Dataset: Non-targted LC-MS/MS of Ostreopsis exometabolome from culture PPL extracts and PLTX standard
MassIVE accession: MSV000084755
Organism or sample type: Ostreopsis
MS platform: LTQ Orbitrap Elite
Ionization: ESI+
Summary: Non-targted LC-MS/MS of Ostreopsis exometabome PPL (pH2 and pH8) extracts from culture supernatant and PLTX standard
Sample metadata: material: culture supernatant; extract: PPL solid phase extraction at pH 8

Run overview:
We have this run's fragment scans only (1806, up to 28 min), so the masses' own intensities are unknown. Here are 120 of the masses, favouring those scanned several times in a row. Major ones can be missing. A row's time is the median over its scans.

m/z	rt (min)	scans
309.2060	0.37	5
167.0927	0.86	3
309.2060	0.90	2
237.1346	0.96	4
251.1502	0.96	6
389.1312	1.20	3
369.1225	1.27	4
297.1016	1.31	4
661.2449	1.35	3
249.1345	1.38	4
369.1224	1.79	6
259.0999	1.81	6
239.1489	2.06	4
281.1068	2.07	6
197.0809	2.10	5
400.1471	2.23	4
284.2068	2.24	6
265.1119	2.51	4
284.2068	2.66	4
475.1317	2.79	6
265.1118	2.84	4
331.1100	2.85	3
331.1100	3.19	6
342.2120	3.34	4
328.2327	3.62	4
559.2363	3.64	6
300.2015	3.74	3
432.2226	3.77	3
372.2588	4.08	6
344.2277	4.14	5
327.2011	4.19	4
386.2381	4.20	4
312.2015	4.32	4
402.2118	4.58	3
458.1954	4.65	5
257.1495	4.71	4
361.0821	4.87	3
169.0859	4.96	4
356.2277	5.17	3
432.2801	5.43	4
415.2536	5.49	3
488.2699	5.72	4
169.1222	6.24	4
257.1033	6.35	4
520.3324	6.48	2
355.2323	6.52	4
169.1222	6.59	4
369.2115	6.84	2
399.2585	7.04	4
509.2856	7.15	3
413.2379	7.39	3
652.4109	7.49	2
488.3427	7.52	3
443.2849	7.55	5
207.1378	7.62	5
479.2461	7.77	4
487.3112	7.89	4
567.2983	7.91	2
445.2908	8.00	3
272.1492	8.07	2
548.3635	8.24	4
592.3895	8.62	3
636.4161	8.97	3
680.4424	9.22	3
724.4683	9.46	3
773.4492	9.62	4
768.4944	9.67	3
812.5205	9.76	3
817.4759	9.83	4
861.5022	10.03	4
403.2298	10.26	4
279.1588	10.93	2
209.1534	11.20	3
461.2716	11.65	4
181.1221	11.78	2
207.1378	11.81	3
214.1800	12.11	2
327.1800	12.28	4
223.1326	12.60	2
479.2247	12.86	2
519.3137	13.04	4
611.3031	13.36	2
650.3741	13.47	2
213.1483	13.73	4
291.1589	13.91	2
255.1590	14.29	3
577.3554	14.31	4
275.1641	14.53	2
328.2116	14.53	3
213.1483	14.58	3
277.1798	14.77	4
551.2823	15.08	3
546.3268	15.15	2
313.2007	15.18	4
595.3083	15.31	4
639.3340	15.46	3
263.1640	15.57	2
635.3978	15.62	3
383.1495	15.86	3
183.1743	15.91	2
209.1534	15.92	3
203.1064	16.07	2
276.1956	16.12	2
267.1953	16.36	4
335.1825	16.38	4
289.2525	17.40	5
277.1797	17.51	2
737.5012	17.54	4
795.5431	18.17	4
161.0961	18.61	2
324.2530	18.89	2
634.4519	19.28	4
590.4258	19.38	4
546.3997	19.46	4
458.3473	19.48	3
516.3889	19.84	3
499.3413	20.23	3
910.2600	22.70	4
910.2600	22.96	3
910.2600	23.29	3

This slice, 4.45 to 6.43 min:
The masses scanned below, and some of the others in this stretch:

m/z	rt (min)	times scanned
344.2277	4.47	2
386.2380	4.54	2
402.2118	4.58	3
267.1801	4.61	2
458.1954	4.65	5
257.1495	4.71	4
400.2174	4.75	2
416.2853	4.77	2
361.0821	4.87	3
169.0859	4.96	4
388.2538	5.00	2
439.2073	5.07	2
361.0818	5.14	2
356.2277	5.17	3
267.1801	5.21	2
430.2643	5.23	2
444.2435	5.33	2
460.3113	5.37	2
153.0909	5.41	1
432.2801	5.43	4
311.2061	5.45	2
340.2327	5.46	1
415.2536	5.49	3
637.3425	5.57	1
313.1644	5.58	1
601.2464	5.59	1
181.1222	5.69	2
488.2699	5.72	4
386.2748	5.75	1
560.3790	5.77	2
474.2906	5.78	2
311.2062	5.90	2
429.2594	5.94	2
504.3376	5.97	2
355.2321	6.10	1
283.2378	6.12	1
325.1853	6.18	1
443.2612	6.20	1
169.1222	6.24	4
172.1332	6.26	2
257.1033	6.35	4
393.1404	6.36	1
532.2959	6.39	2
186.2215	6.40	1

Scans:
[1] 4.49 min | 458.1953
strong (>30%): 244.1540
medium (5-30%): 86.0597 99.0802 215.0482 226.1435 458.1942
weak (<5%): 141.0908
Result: Low-mass fragments fit 99.0802 C6H11O+, 86.0597 C4H8NO+. Tentative formulas, best first: C28H28NO5+ 0.65; C20H32N3O7S+ 0.33. Top candidate: [M+H]+ of C28H27NO5. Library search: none.

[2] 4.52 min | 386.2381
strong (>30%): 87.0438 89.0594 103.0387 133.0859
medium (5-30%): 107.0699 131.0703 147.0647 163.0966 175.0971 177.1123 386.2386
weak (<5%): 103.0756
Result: C16H36NO9+; most likely C16H32O9 as [M+NH4]+. No structure assigned. (p = 0.98). Class: Carboxylic acids and derivatives.
Candidates for C16H32O9 [M+NH4]+, with the chance of each:
  CCOC(=O)COCCOCCOCCOCCOCCOCCO 47%
  COC(=O)CCOCCOCCOCCOCCOCCOCCO 4%
  OCCOCCOCCOC=COCCOCCOCCOCCO (in silico) 3%
  other 46%

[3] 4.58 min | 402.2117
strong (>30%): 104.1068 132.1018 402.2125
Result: Precursor ion composition C19H32NO8+; no structure assigned.

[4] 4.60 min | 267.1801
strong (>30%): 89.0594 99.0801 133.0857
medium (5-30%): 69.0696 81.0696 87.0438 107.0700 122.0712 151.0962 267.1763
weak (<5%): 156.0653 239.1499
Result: Assigned product ions: 151.0962 C6H15O4+, 133.0857 C6H13O3+, 99.0801 C6H11O+, 89.0594 C4H9O2+, 87.0438 C4H7O2+, 81.0696 C6H9+. C12H27O6+; most likely C12H26O6 as [M+H]+. No structure assigned. (p = 0.98)

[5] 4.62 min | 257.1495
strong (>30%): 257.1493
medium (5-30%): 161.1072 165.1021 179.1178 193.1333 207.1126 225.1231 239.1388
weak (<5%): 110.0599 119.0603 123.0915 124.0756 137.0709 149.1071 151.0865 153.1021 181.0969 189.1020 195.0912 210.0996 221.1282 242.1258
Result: C12H21N2O4+; most likely C12H20N2O4 as [M+H]+. No structure assigned. (p = 0.99)

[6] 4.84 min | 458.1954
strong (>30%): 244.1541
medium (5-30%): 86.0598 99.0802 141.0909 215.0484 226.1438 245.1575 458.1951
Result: Low-mass fragments fit 141.0909 C8H13O2+, 99.0802 C6H11O+, 86.0598 C4H8NO+. Tentative formulas, best first: C20H32N3O7S+ 0.60. Top candidate: [M+H]+ of C20H31N3O7S. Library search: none.

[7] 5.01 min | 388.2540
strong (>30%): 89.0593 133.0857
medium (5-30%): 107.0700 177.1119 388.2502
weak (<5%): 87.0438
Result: Assigned product ions: 177.1119 C8H17O4+, 133.0857 C6H13O3+, 107.0700 C4H11O3+, 89.0593 C4H9O2+, 87.0438 C4H7O2+. Best structure, with high confidence: Octaethylene glycol, OCCOCCOCCOCCOCCOCCOCCOCCO (C16H34O9, [M+NH4]+). (p = 0.91). Class: Organooxygen compounds.
Candidates for C16H34O9 [M+NH4]+, with the chance of each:
  Octaethylene glycol, OCCOCCOCCOCCOCCOCCOCCOCCO 91%
  other 9%

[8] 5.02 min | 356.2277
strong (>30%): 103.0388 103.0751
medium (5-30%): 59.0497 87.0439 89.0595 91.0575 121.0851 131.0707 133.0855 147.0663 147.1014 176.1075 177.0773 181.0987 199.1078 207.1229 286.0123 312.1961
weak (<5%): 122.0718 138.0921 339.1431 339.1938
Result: Assigned ions: 147.1014 C7H15O3+, 103.0751 C5H11O2+, 103.0388 C4H7O3+, 59.0497 C3H7O+. Best ion formula, uncertain: C15H34NO8+. (p = 0.70).
Candidates for C15H30O8 [M+NH4]+, with the chance of each:
  CCOC(=O)COCCOCCOCCOCCOCCOC 7%
  COCCOCCOCCOCCOCCOCCC(=O)OC 3%
  other 90%

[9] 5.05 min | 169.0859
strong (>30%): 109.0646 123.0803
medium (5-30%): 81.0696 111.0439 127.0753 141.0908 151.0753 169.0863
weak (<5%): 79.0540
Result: C9H13O3+; most likely C9H12O3 as [M+H]+. No structure assigned. (p = 0.82).
Candidates for C9H12O3 [M+H]+, with the chance of each:
  3-methyl-2-(3-oxobutyl)-2H-furan-5-one, CC(=O)CCC1OC(=O)C=C1C 14%
  3,5-dimethyl-5-(2-oxopropyl)furan-2-one, CC(=O)CC1(C)C=C(C)C(=O)O1 14%
  CC(=O)CCC1=C(C)COC1=O (in silico) 5%
  other 67%

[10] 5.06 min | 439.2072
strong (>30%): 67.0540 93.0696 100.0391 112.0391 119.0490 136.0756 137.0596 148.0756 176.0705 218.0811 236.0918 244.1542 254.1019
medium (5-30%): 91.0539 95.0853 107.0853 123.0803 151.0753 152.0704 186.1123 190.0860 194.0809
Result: Low-mass fragments fit 137.0596 C8H9O2+, 136.0756 C8H10NO+, 112.0391 C5H6NO2+, 93.0696 C7H9+, 67.0540 C5H7+. Tentative formulas, best first: C21H31N2O8+ 0.65. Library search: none.

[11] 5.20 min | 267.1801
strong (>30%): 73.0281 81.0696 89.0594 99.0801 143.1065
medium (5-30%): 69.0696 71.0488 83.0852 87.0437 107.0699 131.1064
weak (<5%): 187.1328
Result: Peaks explained: 143.1065 C8H15O2+, 99.0801 C6H11O+, 89.0594 C4H9O2+, 87.0437 C4H7O2+, 81.0696 C6H9+, 73.0281 C3H5O2+. C12H27O6+; most likely C12H26O6 as [M+H]+. No structure assigned. (p = 0.97). Class: Organooxygen compounds.
Candidates for C12H26O6 [M+H]+, with the chance of each:
  CCC(CO)(COCCO)COCCOCCO (in silico) 9%
  2-[2,2-bis(2-hydroxyethoxymethyl)butoxy]ethanol, CCC(COCCO)(COCCO)COCCO 3%
  other 88%

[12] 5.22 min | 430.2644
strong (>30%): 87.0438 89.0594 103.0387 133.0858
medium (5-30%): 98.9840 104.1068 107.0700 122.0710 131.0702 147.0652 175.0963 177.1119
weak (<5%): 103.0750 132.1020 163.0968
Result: Assigned ions: 133.0858 C6H13O3+, 103.0387 C4H7O3+, 89.0594 C4H9O2+, 87.0438 C4H7O2+. Tentatively CCOC(=O)COCCOCCOCCOCCOCCOCCOCCO (C18H36O10, [M+NH4]+). (p = 0.69). Class: Carboxylic acids and derivatives.
Candidates for C18H36O10 [M+NH4]+, with the chance of each:
  CCOC(=O)COCCOCCOCCOCCOCCOCCOCCO 69%
  COC(=O)CCOCCOCCOCCOCCOCCOCCOCCO 5%
  other 26%

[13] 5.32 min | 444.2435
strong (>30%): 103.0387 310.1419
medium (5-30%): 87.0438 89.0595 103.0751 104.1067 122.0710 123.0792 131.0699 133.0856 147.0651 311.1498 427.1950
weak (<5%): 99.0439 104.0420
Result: C18H38NO11+; most likely C18H34O11 as [M+NH4]+. No structure assigned. (p = 0.87) Class: Carboxylic acids and derivatives.

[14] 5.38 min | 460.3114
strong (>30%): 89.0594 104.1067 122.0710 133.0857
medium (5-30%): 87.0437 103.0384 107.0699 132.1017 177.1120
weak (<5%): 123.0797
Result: Ion formula C20H46NO10+; adduct and structure open. (p = 0.99) Class: Organooxygen compounds.

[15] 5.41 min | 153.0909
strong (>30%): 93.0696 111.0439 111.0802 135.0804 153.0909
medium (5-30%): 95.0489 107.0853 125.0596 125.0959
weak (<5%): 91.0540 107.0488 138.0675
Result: Fragments: 111.0802 C7H11O+, 111.0439 C6H7O2+. Ion formula C9H13O2+; adduct and structure open. (p = 1.00)

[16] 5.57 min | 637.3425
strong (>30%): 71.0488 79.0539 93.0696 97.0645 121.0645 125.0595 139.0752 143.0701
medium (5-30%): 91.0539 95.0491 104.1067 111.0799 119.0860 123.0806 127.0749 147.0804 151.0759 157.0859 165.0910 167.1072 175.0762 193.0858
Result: Best ion formula, uncertain: C30H53O14+. (p = 0.87)

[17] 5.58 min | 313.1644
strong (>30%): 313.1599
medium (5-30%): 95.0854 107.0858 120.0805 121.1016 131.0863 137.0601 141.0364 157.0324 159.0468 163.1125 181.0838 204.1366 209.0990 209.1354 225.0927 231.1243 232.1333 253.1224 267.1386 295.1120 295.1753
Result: Low-mass fragments fit 137.0601 C8H9O2+, 121.1016 C9H13+, 120.0805 C8H10N+, 107.0858 C8H11+, 95.0854 C7H11+. No confident formula. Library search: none.

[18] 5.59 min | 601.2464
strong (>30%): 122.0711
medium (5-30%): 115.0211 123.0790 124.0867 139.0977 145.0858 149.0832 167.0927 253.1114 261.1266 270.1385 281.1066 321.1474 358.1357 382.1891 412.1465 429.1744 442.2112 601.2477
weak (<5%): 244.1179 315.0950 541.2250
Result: Best ion formula, uncertain: C25H41N6O7S2+. (p = 0.51)

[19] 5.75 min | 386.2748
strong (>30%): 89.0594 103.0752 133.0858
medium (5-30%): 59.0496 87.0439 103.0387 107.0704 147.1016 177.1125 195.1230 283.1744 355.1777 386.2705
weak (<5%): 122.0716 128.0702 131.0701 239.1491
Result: Fragment formulas: 283.1744 C12H27O7+, 177.1125 C8H17O4+, 133.0858 C6H13O3+, 103.0752 C5H11O2+, 89.0594 C4H9O2+, 87.0439 C4H7O2+. Best ion formula, uncertain: C17H40NO8+. (p = 0.57)

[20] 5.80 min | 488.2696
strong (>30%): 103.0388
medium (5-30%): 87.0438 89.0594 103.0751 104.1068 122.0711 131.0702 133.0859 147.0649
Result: C20H42NO12+; most likely C20H38O12 as [M+NH4]+. No structure assigned. (p = 0.88). Class: Carboxylic acids and derivatives.
Candidates for C20H38O12 [M+NH4]+, with the chance of each:
  CCOC(=O)COCCOCCOCCOCCOCCOCCOCCOCC(=O)O (in silico) 15%
  COC(=O)CCOCCOCCOCCOCCOCCOCCOCCOCC(=O)O 13%
  COC(=O)COCCOCCOCCOCCOCCOCCOCCOCC(=O)OC 4%
  CC(=O)OCCOCCOCCOCCOCCOCCOCCOCCOCC(=O)O 3%
  other 65%

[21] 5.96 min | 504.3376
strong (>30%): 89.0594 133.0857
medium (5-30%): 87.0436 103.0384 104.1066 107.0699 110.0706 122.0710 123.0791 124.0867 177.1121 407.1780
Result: C22H50NO11+; most likely C22H46O11 as [M+NH4]+. No structure assigned. (p = 0.85). Class: Organooxygen compounds.
Candidates for C22H46O11 [M+NH4]+, with the chance of each:
  CCOCCOCCOCCOCCOCCOCCOCCOCCOCCOCCO 10%
  OCCOCCOCCOCCOCCCCOCCOCCOCCOCCOCCO 7%
  other 83%

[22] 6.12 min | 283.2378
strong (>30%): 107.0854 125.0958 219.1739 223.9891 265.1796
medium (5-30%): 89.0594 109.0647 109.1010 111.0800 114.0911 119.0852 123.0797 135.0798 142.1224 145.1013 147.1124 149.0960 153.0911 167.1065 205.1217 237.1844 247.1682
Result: Low-mass fragments fit 153.0911 C9H13O2+, 147.1124 C6H15N2O2+, 142.1224 C8H16NO+, 125.0958 C8H13O+, 107.0854 C8H11+. No confident formula. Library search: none.

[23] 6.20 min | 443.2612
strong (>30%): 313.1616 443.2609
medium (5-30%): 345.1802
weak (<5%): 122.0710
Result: Best ion formula, uncertain: C21H40NaO8+. A better scan would help confirm this. (p = 0.87)

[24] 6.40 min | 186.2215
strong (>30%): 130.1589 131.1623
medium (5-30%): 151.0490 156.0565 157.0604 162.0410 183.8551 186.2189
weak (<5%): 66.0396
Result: Precursor loses C4H8 to 130.1589. Ion formula C12H28N+; adduct and structure open. Some main peaks are unassigned, so the spectrum may be mixed.

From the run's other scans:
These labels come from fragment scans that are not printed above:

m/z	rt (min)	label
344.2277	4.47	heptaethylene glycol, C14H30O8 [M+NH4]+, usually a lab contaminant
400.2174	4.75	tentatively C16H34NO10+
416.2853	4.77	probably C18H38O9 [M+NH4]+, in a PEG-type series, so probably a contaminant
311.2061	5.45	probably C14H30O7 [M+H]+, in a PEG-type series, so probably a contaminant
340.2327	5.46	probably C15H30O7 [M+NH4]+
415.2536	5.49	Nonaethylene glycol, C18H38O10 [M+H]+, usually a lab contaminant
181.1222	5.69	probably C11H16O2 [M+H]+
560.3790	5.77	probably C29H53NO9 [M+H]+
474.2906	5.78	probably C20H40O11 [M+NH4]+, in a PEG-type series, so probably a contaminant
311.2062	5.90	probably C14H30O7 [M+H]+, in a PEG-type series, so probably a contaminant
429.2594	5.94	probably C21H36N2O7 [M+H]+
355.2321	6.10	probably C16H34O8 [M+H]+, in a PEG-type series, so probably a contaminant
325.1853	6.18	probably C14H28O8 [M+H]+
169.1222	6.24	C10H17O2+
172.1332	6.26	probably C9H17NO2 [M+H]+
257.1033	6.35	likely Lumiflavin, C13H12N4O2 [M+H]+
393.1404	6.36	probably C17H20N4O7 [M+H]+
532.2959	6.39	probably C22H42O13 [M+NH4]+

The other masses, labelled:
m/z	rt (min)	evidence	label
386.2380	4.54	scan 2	probably C16H32O9 [M+NH4]+, in a PEG-type series, so probably a contaminant
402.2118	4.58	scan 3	C19H32NO8+
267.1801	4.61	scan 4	probably C12H26O6 [M+H]+, in a PEG-type series, so probably a contaminant
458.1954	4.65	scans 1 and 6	unknown
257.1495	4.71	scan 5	probably C12H20N2O4 [M+H]+
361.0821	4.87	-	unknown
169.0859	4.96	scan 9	probably C9H12O3 [M+H]+
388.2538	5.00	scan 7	Octaethylene glycol, C16H34O9 [M+NH4]+, usually a lab contaminant
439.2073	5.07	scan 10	unknown
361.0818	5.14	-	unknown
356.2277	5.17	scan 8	tentatively C15H34NO8+
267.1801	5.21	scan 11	probably C12H26O6 [M+H]+, in a PEG-type series, so probably a contaminant
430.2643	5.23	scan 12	tentatively CCOC(=O)COCCOCCOCCOCCOCCOCCOCCO, C18H36O10 [M+NH4]+, usually a lab contaminant
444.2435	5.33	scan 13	probably C18H34O11 [M+NH4]+
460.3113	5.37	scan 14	C20H46NO10+, in a PEG-type series, so probably a contaminant
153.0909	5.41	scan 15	C9H13O2+
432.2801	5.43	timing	probably [M+NH4]+ of the molecule that gives 415.2536 (Nonaethylene glycol), usually a lab contaminant
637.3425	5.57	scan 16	tentatively C30H53O14+
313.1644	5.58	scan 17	unknown
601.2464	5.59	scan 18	tentatively C25H41N6O7S2+
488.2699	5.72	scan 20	probably C20H38O12 [M+NH4]+
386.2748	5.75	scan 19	tentatively C17H40NO8+
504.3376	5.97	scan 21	probably C22H46O11 [M+NH4]+, in a PEG-type series, so probably a contaminant
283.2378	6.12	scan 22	unknown
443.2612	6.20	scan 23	tentatively C21H40NaO8+
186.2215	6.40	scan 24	probably C12H28N+ (the spectrum may be mixed)

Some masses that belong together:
- At 5.49 min, 2 masses probably come from one molecule, Nonaethylene glycol (C18H38O10), usually a lab contaminant: 415.2536 [M+H]+ and 432.2801 [M+NH4]+.